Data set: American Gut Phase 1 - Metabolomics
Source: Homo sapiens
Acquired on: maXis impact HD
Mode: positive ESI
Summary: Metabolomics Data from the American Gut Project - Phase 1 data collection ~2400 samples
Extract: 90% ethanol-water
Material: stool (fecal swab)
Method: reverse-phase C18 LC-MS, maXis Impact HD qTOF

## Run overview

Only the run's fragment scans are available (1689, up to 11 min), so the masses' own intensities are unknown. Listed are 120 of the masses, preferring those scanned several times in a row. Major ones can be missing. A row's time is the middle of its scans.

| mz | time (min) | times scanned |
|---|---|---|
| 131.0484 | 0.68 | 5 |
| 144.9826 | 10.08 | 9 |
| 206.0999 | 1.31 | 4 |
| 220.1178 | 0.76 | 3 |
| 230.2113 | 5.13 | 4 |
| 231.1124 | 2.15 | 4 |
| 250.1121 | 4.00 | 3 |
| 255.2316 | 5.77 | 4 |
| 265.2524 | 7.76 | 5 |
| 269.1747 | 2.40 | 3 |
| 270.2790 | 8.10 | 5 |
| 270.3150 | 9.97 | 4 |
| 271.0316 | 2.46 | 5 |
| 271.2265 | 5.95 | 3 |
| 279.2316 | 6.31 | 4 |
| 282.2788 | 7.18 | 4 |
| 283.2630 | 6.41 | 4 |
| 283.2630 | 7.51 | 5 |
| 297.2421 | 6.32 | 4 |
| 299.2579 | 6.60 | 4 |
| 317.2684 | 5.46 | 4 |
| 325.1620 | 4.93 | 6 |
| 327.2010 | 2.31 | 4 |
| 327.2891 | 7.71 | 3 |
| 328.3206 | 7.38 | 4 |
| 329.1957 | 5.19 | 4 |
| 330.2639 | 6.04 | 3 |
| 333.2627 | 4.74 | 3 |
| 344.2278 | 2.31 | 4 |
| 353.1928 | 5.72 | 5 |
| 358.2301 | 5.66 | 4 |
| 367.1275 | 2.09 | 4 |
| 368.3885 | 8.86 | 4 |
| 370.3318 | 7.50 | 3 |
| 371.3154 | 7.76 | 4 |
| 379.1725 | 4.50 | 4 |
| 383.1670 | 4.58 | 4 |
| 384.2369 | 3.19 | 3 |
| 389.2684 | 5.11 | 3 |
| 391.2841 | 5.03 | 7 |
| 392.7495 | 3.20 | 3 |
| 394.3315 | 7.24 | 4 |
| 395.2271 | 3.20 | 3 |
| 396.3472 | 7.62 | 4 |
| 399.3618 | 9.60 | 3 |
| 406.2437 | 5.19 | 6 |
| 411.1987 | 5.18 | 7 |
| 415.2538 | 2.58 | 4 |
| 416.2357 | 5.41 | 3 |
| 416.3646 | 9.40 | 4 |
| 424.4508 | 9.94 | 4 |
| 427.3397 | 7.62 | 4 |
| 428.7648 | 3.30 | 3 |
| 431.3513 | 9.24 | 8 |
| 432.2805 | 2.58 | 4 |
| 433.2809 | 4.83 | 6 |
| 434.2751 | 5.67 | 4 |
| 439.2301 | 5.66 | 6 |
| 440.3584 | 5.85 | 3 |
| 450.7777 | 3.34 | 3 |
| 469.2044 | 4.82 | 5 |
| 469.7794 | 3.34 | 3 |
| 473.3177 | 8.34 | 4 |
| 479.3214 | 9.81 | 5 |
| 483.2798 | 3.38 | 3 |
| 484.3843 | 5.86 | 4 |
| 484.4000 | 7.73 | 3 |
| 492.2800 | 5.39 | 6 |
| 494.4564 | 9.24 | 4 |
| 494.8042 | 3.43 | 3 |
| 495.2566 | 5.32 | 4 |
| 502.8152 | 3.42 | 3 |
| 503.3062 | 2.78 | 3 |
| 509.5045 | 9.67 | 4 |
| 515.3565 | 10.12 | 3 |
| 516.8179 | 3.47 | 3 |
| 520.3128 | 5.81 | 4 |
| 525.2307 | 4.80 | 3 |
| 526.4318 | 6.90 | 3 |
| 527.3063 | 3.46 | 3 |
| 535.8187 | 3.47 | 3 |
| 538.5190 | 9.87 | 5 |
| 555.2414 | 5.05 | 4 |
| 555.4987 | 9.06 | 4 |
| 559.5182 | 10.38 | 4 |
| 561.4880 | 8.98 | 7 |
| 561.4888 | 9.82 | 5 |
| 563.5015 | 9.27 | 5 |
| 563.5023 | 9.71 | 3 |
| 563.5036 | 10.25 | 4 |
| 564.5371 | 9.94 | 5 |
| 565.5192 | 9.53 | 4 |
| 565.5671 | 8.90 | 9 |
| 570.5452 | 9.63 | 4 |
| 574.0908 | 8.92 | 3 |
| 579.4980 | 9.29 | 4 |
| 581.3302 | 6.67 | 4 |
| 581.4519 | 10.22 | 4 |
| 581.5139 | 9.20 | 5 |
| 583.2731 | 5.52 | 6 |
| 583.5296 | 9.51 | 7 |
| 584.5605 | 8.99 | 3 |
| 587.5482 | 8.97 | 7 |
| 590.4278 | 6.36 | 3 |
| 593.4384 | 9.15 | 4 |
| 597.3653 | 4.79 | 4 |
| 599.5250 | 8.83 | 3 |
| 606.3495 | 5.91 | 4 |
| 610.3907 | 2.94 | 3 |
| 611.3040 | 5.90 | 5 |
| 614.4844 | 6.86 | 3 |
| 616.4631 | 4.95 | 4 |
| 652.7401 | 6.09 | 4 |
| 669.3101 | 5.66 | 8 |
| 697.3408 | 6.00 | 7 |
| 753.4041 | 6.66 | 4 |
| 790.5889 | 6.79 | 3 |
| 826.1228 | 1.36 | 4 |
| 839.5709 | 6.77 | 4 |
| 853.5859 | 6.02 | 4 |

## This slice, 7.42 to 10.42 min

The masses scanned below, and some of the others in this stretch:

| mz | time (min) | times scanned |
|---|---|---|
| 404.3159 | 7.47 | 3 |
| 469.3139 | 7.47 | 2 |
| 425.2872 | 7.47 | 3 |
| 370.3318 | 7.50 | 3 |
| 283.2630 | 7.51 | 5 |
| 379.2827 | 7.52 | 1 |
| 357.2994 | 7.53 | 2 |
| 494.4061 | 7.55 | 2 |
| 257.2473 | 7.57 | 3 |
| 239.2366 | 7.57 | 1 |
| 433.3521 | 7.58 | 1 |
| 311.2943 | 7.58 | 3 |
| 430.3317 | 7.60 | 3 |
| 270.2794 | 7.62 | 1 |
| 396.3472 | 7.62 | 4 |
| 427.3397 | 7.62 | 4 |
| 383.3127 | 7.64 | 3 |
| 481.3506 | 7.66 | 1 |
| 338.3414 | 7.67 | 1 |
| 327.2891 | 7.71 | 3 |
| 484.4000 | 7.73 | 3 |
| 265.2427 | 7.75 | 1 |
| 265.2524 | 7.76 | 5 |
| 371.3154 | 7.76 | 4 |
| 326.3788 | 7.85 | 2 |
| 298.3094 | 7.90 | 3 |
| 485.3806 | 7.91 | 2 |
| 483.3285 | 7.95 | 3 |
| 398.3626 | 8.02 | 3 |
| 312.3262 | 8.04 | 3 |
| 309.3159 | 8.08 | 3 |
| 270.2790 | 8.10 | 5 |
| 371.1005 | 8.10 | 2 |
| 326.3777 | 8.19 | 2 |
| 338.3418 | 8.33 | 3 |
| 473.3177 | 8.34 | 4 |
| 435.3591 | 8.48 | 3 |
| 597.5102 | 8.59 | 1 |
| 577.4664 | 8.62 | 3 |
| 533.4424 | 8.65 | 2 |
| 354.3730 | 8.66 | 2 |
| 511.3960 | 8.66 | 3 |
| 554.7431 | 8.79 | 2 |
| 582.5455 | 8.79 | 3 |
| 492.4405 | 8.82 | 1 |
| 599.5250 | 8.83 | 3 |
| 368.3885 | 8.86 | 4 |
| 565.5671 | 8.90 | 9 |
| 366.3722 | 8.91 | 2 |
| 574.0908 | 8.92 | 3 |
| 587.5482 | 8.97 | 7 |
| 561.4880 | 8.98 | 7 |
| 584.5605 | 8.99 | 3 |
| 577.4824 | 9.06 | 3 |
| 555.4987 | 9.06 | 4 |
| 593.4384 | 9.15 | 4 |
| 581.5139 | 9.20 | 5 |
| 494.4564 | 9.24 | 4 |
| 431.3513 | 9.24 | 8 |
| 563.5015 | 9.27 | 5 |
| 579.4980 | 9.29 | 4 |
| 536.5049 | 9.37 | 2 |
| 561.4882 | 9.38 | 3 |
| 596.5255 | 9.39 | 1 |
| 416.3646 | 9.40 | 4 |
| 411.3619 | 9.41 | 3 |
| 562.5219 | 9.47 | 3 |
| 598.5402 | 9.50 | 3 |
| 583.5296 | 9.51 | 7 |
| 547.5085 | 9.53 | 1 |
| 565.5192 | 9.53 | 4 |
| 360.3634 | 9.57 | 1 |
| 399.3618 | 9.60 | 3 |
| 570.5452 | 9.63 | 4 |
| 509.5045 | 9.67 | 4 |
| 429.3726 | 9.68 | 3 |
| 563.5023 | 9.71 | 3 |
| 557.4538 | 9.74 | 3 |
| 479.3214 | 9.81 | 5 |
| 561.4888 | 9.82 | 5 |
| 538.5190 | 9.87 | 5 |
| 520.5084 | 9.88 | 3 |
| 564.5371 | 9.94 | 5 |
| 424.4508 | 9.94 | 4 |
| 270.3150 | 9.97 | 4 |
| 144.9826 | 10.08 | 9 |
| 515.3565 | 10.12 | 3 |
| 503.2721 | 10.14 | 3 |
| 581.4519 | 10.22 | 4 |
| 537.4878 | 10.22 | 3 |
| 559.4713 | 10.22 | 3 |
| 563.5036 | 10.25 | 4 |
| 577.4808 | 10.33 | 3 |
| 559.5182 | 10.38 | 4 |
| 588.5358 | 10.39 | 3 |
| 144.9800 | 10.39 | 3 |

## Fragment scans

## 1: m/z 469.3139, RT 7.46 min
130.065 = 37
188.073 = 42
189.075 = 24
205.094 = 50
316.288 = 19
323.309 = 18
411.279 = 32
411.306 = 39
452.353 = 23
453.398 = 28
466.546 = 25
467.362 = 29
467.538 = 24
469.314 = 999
Ion formula C24H46NaO7+; adduct and structure open. Another ion of the same compound would help confirm this.

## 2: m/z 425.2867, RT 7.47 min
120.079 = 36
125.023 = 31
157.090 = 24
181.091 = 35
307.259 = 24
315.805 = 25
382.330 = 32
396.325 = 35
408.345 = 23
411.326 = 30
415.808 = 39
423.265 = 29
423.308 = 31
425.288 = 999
Best ion formula, uncertain: C22H42NaO6+. This scan alone may not settle the call.

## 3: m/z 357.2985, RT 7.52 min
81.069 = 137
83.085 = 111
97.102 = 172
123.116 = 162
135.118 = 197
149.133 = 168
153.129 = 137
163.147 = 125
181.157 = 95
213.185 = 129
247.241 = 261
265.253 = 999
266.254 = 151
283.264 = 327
A weak lead: MG 18:1, C21H40O4, [M+H]+.
Peak assignments:
265.253 C18H33O+
247.241 C18H31+
181.157 C12H21O+
163.147 C12H19+
149.133 C11H17+
123.116 C9H15+
97.102 C7H13+
83.085 C6H11+
81.069 C6H9+

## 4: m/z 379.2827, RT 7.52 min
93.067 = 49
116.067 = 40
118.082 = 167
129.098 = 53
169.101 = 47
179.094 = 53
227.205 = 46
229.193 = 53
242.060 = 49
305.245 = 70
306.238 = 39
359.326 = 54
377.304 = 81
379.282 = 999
Elutes with scan 3, and together they fit one molecule, C21H40O4, as [M+H]+ there and [M+Na]+ here. So this ion is probably C21H40NaO4+.

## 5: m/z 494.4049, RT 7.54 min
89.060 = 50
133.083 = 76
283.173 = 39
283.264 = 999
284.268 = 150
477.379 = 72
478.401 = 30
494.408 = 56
Ion formula C26H56NO7+; adduct and structure open. Some main peaks are unassigned, so the spectrum may be mixed.

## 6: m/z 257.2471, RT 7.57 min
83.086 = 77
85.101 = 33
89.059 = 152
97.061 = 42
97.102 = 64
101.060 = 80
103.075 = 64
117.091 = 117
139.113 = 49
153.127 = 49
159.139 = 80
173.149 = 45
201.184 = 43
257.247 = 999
Ion formula C16H33O2+; adduct and structure open.

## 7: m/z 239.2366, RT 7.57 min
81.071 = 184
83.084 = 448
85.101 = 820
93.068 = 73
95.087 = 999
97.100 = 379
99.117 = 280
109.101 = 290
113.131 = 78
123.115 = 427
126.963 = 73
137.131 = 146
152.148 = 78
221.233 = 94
Ion formula C16H31O+; adduct and structure open. This scan alone may not settle the call.

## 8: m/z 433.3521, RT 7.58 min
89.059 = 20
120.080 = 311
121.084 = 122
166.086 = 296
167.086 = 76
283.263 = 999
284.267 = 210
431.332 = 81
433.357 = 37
Low-mass fragments fit 166.086 C9H12NO2+, 120.080 C8H10N+. Possible markers: 120.080 (phenylalanine immonium). No confident formula. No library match.

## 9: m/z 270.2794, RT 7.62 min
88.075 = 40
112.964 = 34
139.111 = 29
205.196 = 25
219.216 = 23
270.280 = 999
Likely formula C17H35NO ([M+H]+, ion C17H36NO+).

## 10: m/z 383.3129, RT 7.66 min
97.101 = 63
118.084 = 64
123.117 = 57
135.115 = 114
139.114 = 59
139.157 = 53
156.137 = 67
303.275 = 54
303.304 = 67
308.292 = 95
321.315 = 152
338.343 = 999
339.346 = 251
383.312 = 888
Best ion formula, uncertain: C21H44NaO4+. Another ion of the same compound would help confirm this. Some main peaks are unassigned, so the spectrum may be mixed.

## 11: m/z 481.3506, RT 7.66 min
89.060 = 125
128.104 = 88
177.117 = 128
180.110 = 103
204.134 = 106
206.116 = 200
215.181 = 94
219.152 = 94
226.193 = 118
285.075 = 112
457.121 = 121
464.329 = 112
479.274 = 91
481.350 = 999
Best ion formula, uncertain: C26H50NaO6+. Another ion of the same compound would help confirm this.

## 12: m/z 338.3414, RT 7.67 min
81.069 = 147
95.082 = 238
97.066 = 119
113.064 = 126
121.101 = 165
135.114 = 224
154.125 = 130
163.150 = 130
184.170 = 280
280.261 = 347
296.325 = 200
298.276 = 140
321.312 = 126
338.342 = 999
Best ion formula, uncertain: C22H44NO+.

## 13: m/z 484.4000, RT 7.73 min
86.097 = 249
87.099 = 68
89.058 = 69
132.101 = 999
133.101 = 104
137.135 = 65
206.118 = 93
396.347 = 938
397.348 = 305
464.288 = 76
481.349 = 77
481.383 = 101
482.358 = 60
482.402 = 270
Best ion formula, uncertain: C28H54NO5+.
Peak assignments:
396.347 C24H46NO3+
133.101 C10H13+
132.101 C6H14NO2+
86.097 C5H12N+

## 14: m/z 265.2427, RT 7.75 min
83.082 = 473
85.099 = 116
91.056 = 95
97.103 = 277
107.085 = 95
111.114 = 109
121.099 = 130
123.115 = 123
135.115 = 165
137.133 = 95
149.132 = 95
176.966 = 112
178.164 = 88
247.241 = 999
No confident formula. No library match.

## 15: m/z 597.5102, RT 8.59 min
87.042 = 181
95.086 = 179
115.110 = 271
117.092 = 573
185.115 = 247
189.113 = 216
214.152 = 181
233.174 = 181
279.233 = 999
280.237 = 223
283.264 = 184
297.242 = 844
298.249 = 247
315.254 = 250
Best ion formula, uncertain: C36H69O6+. This scan alone may not settle the call.

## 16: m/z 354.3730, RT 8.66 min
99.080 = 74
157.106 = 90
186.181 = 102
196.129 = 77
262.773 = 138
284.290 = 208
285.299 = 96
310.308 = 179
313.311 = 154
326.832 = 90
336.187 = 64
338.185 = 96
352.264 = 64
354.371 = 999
Ion formula C23H48NO+; adduct and structure open. This scan alone may not settle the call.

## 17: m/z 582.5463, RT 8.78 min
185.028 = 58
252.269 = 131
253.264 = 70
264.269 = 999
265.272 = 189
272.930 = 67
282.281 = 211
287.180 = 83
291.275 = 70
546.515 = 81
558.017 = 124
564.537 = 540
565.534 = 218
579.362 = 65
Likely the lipid Cer 36:1;O3 (C36H71NO4, [M+H]+).

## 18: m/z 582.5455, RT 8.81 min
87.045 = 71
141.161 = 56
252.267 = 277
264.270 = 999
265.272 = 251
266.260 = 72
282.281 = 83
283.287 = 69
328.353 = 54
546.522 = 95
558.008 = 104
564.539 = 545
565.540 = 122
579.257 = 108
Ion formula C36H72NO4+; adduct and structure open.

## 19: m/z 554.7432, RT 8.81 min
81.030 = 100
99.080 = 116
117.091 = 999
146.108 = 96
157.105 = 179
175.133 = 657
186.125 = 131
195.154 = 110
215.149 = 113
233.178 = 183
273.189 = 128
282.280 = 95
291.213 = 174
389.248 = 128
Low-mass fragments fit 99.080 C6H11O+. No confident formula. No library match.

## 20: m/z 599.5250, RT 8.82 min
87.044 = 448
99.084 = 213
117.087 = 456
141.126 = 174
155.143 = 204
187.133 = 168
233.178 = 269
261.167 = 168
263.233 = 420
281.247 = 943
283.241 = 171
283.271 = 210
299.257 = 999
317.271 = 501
Best ion formula, uncertain: C36H71O6+.

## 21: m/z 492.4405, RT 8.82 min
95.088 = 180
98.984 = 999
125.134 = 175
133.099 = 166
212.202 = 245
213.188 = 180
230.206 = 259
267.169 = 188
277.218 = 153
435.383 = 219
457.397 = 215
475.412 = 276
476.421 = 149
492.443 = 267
Best ion formula, uncertain: C31H58NO3+. Some main peaks are unassigned, so the spectrum may be mixed.

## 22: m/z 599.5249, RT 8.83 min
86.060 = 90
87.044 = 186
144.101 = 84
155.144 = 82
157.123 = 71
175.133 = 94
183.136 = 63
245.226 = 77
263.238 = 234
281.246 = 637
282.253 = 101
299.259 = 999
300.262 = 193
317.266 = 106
Low-mass fragments fit 87.044 C4H7O2+, 86.060 C4H8NO+. No confident formula. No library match.

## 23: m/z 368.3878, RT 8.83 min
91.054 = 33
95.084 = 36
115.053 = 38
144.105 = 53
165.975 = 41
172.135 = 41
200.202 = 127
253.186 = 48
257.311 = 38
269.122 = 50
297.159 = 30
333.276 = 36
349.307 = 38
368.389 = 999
Best ion formula, uncertain: C24H50NO+. This scan alone may not settle the call.

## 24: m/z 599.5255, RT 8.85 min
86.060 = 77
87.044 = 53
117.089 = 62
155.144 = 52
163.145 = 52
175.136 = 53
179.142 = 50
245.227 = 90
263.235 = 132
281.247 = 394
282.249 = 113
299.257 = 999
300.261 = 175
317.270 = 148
Low-mass fragments fit 87.044 C4H7O2+, 86.060 C4H8NO+. No confident formula. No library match.

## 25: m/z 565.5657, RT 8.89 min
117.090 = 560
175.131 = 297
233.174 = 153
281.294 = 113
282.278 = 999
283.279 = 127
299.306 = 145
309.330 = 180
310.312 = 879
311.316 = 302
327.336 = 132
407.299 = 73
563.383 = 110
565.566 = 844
Likely N-[2-(hexadecanoylamino)ethyl]octadecanamide, CCCCCCCCCCCCCCCCCC(=O)NCCNC(=O)CCCCCCCCCCCCCCC or a close isomer (C36H72N2O2, [M+H]+).

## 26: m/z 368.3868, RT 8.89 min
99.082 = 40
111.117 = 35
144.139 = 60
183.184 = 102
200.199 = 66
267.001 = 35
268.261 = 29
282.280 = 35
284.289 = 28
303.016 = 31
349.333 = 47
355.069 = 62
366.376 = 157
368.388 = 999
Best ion formula, uncertain: C24H50NO+. This scan alone may not settle the call.

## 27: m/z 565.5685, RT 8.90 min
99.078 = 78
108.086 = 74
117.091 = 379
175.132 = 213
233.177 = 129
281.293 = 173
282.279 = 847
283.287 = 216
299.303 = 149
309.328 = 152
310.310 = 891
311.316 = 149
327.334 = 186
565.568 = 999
Likely N-[2-(hexadecanoylamino)ethyl]octadecanamide, CCCCCCCCCCCCCCCCCC(=O)NCCNC(=O)CCCCCCCCCCCCCCC or a close isomer (C36H72N2O2, [M+H]+).
Peak assignments:
565.568 C36H73N2O2+ (precursor)
310.310 C20H40NO+
282.279 C18H36NO+
281.293 C18H37N2+
117.091 C6H13O2+

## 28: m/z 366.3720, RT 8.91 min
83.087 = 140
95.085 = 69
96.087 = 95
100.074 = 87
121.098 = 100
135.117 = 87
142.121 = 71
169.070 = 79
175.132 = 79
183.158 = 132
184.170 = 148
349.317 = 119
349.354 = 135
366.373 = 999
Ion formula C24H48NO+; adduct and structure open. This scan alone may not settle the call.

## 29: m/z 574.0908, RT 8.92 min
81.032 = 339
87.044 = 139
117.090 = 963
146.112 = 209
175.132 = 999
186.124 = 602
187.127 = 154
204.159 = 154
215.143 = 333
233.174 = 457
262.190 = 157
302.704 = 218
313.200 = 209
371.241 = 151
Low-mass fragments fit 87.044 C4H7O2+. No confident formula. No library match.

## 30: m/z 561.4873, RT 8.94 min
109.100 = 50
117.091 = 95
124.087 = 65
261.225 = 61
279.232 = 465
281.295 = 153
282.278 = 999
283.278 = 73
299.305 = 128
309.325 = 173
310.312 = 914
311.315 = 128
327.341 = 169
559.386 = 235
Best ion formula, uncertain: C36H65O4+. This scan alone may not settle the call. Some main peaks are unassigned, so the spectrum may be mixed.

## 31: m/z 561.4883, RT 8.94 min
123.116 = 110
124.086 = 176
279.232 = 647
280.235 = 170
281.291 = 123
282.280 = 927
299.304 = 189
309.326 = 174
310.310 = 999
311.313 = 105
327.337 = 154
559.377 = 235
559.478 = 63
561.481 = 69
Best ion formula, uncertain: C36H65O4+. This scan alone may not settle the call. Some main peaks are unassigned, so the spectrum may be mixed.

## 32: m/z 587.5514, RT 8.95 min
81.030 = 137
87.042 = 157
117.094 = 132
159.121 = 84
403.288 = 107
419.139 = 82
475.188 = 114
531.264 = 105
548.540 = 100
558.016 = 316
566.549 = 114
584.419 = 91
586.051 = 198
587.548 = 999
Comes out with scan 25, and together they fit one molecule, C36H72N2O2, as [M+H]+ there and [M+Na]+ here. Without that clue: No confident formula. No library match.

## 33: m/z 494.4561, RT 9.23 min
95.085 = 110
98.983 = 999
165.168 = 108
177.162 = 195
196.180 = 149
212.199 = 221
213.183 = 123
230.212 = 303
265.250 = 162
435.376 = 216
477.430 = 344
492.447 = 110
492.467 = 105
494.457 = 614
Best ion formula, uncertain: C31H60NO3+.

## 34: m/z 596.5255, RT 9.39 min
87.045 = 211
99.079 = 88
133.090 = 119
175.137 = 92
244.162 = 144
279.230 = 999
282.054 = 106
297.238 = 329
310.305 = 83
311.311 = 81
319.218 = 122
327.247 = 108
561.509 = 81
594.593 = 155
Best ion formula, uncertain: C36H70NO5+. This spectrum alone may not be enough to confirm it.

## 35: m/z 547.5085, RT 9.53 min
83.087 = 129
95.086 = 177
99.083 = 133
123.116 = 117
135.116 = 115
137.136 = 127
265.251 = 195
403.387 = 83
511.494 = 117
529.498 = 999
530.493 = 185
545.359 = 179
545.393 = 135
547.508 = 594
Ion formula C36H67O3+; adduct and structure open.

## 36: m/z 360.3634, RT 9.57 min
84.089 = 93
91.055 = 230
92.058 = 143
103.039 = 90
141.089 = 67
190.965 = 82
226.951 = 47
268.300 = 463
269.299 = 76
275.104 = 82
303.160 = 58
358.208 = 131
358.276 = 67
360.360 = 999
Tentatively Cetalkonium, CCCCCCCCCCCCCCCC[N+](C)(C)Cc1ccccc1 or a related isomer (C25H46N, [M]+).

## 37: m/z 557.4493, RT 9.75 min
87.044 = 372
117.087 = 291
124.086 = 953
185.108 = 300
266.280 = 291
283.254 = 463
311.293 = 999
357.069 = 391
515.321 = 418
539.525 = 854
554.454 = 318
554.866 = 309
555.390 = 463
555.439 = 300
Low-mass fragments fit 124.086 C6H10N3+. No confident formula. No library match.

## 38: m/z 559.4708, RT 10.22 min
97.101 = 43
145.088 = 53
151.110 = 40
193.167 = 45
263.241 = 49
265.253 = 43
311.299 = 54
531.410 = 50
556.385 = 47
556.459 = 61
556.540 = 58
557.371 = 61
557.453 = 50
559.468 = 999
Ion formula C34H64NaO4+; adduct and structure open. Another ion of the same compound would help confirm this.

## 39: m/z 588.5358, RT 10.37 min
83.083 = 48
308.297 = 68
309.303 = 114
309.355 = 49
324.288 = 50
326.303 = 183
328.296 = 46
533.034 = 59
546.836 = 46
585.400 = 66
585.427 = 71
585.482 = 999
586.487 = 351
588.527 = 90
Best ion formula, uncertain: C38H70NO3+. This scan alone may not settle the call. Some main peaks are unassigned, so the spectrum may be mixed.

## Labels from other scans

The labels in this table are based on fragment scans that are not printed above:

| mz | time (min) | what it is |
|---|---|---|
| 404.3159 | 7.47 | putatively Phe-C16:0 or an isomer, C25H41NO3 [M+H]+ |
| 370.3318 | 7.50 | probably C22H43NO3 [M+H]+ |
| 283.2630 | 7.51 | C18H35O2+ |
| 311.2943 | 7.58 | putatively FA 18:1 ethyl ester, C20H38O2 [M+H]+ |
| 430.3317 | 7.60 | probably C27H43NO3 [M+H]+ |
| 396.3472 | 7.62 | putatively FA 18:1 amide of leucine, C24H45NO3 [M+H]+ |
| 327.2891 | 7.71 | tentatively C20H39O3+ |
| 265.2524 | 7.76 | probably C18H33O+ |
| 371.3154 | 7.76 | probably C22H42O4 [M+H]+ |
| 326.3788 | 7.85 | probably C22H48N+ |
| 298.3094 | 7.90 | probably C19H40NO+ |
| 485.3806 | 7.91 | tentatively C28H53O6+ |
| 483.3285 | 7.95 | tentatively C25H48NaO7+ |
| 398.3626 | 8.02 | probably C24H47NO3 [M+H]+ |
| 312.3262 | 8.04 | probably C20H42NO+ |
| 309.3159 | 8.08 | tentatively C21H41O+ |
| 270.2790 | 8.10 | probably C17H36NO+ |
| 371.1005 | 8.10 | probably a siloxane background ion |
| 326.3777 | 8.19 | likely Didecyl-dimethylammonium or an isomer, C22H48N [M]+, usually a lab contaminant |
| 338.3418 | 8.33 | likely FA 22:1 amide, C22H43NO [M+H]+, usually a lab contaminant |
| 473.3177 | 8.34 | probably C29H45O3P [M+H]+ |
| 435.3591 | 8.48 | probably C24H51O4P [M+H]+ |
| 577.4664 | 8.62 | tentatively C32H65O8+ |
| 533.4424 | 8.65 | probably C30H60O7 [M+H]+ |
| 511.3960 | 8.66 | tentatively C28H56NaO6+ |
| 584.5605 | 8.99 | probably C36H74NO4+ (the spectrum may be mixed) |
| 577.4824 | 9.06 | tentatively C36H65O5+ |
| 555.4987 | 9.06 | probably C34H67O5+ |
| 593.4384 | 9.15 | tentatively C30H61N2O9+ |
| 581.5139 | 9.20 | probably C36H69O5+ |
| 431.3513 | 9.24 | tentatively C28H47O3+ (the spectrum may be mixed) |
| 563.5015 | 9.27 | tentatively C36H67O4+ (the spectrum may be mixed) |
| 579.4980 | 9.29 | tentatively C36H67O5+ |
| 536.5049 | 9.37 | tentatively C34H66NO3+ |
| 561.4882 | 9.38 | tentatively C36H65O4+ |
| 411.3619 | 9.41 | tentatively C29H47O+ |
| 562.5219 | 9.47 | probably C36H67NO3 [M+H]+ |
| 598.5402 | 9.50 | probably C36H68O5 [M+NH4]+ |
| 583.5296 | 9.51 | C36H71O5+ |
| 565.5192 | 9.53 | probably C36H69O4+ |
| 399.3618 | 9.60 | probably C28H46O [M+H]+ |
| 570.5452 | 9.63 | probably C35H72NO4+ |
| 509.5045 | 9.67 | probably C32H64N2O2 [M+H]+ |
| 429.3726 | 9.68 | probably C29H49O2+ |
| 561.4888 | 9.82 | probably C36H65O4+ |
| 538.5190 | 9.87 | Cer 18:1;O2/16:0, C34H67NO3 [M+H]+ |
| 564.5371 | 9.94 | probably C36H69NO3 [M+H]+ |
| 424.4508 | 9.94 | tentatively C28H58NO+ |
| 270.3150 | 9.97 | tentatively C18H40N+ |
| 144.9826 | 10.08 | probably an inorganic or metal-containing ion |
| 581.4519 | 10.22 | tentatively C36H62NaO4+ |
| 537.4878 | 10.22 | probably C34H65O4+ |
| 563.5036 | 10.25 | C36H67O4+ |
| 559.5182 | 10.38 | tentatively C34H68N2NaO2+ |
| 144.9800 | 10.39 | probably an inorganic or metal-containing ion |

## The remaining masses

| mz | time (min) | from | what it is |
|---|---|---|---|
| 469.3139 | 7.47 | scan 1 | probably C24H46NaO7+ |
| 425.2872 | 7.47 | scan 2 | tentatively C22H42NaO6+ |
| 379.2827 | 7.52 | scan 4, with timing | probably [M+Na]+ of the molecule that gives 357.2994 (tentatively MG 18:1) |
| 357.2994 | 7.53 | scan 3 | tentatively MG 18:1, C21H40O4 [M+H]+ |
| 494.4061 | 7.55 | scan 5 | probably C26H56NO7+ (the spectrum may be mixed) |
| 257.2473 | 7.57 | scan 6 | probably C16H33O2+ |
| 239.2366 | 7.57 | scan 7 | probably C16H31O+ |
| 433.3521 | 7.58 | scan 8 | not assigned |
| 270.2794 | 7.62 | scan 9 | probably C17H35NO [M+H]+ |
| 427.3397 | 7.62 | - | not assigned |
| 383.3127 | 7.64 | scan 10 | tentatively C21H44NaO4+ (the spectrum may be mixed) |
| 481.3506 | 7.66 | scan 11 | tentatively C26H50NaO6+ |
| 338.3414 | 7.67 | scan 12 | tentatively C22H44NO+ |
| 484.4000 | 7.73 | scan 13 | tentatively C28H54NO5+ |
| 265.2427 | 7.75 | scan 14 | not assigned |
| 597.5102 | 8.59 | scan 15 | tentatively C36H69O6+ |
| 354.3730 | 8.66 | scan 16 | probably C23H48NO+ |
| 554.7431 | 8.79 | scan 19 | not assigned |
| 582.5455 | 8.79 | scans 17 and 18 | likely Cer 36:1;O3, C36H71NO4 [M+H]+ |
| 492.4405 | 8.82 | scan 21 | tentatively C31H58NO3+ (the spectrum may be mixed) |
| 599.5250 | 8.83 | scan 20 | tentatively C36H71O6+ |
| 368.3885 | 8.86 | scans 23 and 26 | tentatively C24H50NO+ |
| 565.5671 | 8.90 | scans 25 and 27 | likely N-[2-(hexadecanoylamino)ethyl]octadecanamide or an isomer, C36H72N2O2 [M+H]+, usually a lab contaminant |
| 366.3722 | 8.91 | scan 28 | probably C24H48NO+ |
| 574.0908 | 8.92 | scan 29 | not assigned |
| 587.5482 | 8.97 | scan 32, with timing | probably [M+Na]+ of the molecule that gives 565.5671 (likely N-[2-(hexadecanoylamino)ethyl]octadecanamide or an isomer), usually a lab contaminant |
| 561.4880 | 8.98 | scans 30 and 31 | tentatively C36H65O4+ (the spectrum may be mixed) |
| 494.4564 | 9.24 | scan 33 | tentatively C31H60NO3+ |
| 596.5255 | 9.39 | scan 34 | tentatively C36H70NO5+ |
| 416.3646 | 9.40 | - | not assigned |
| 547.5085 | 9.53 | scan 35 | probably C36H67O3+ |
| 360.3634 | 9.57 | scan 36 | tentatively Cetalkonium or an isomer, C25H46N [M]+, usually a lab contaminant |
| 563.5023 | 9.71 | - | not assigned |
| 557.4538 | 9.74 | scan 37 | not assigned |
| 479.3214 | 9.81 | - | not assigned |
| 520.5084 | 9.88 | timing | probably [M+H-H2O]+ of the molecule that gives 538.5190 (Cer 18:1;O2/16:0) |
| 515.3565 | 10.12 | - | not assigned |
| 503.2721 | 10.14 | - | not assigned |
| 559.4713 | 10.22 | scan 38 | probably C34H64NaO4+ |
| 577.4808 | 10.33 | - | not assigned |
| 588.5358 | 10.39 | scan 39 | tentatively C38H70NO3+ (the spectrum may be mixed) |

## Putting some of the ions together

- At 7.53 min, 2 masses probably come from one molecule, tentatively MG 18:1 (C21H40O4): 357.2994 [M+H]+ and 379.2827 [M+Na]+.
- At 8.90 min, 2 masses probably come from one molecule, likely N-[2-(hexadecanoylamino)ethyl]octadecanamide or an isomer (C36H72N2O2), usually a lab contaminant: 565.5671 [M+H]+ and 587.5482 [M+Na]+.
- At 9.87 min, 2 masses probably come from one molecule, Cer 18:1;O2/16:0 (C34H67NO3): 538.5190 [M+H]+ and 520.5084 [M+H-H2O]+.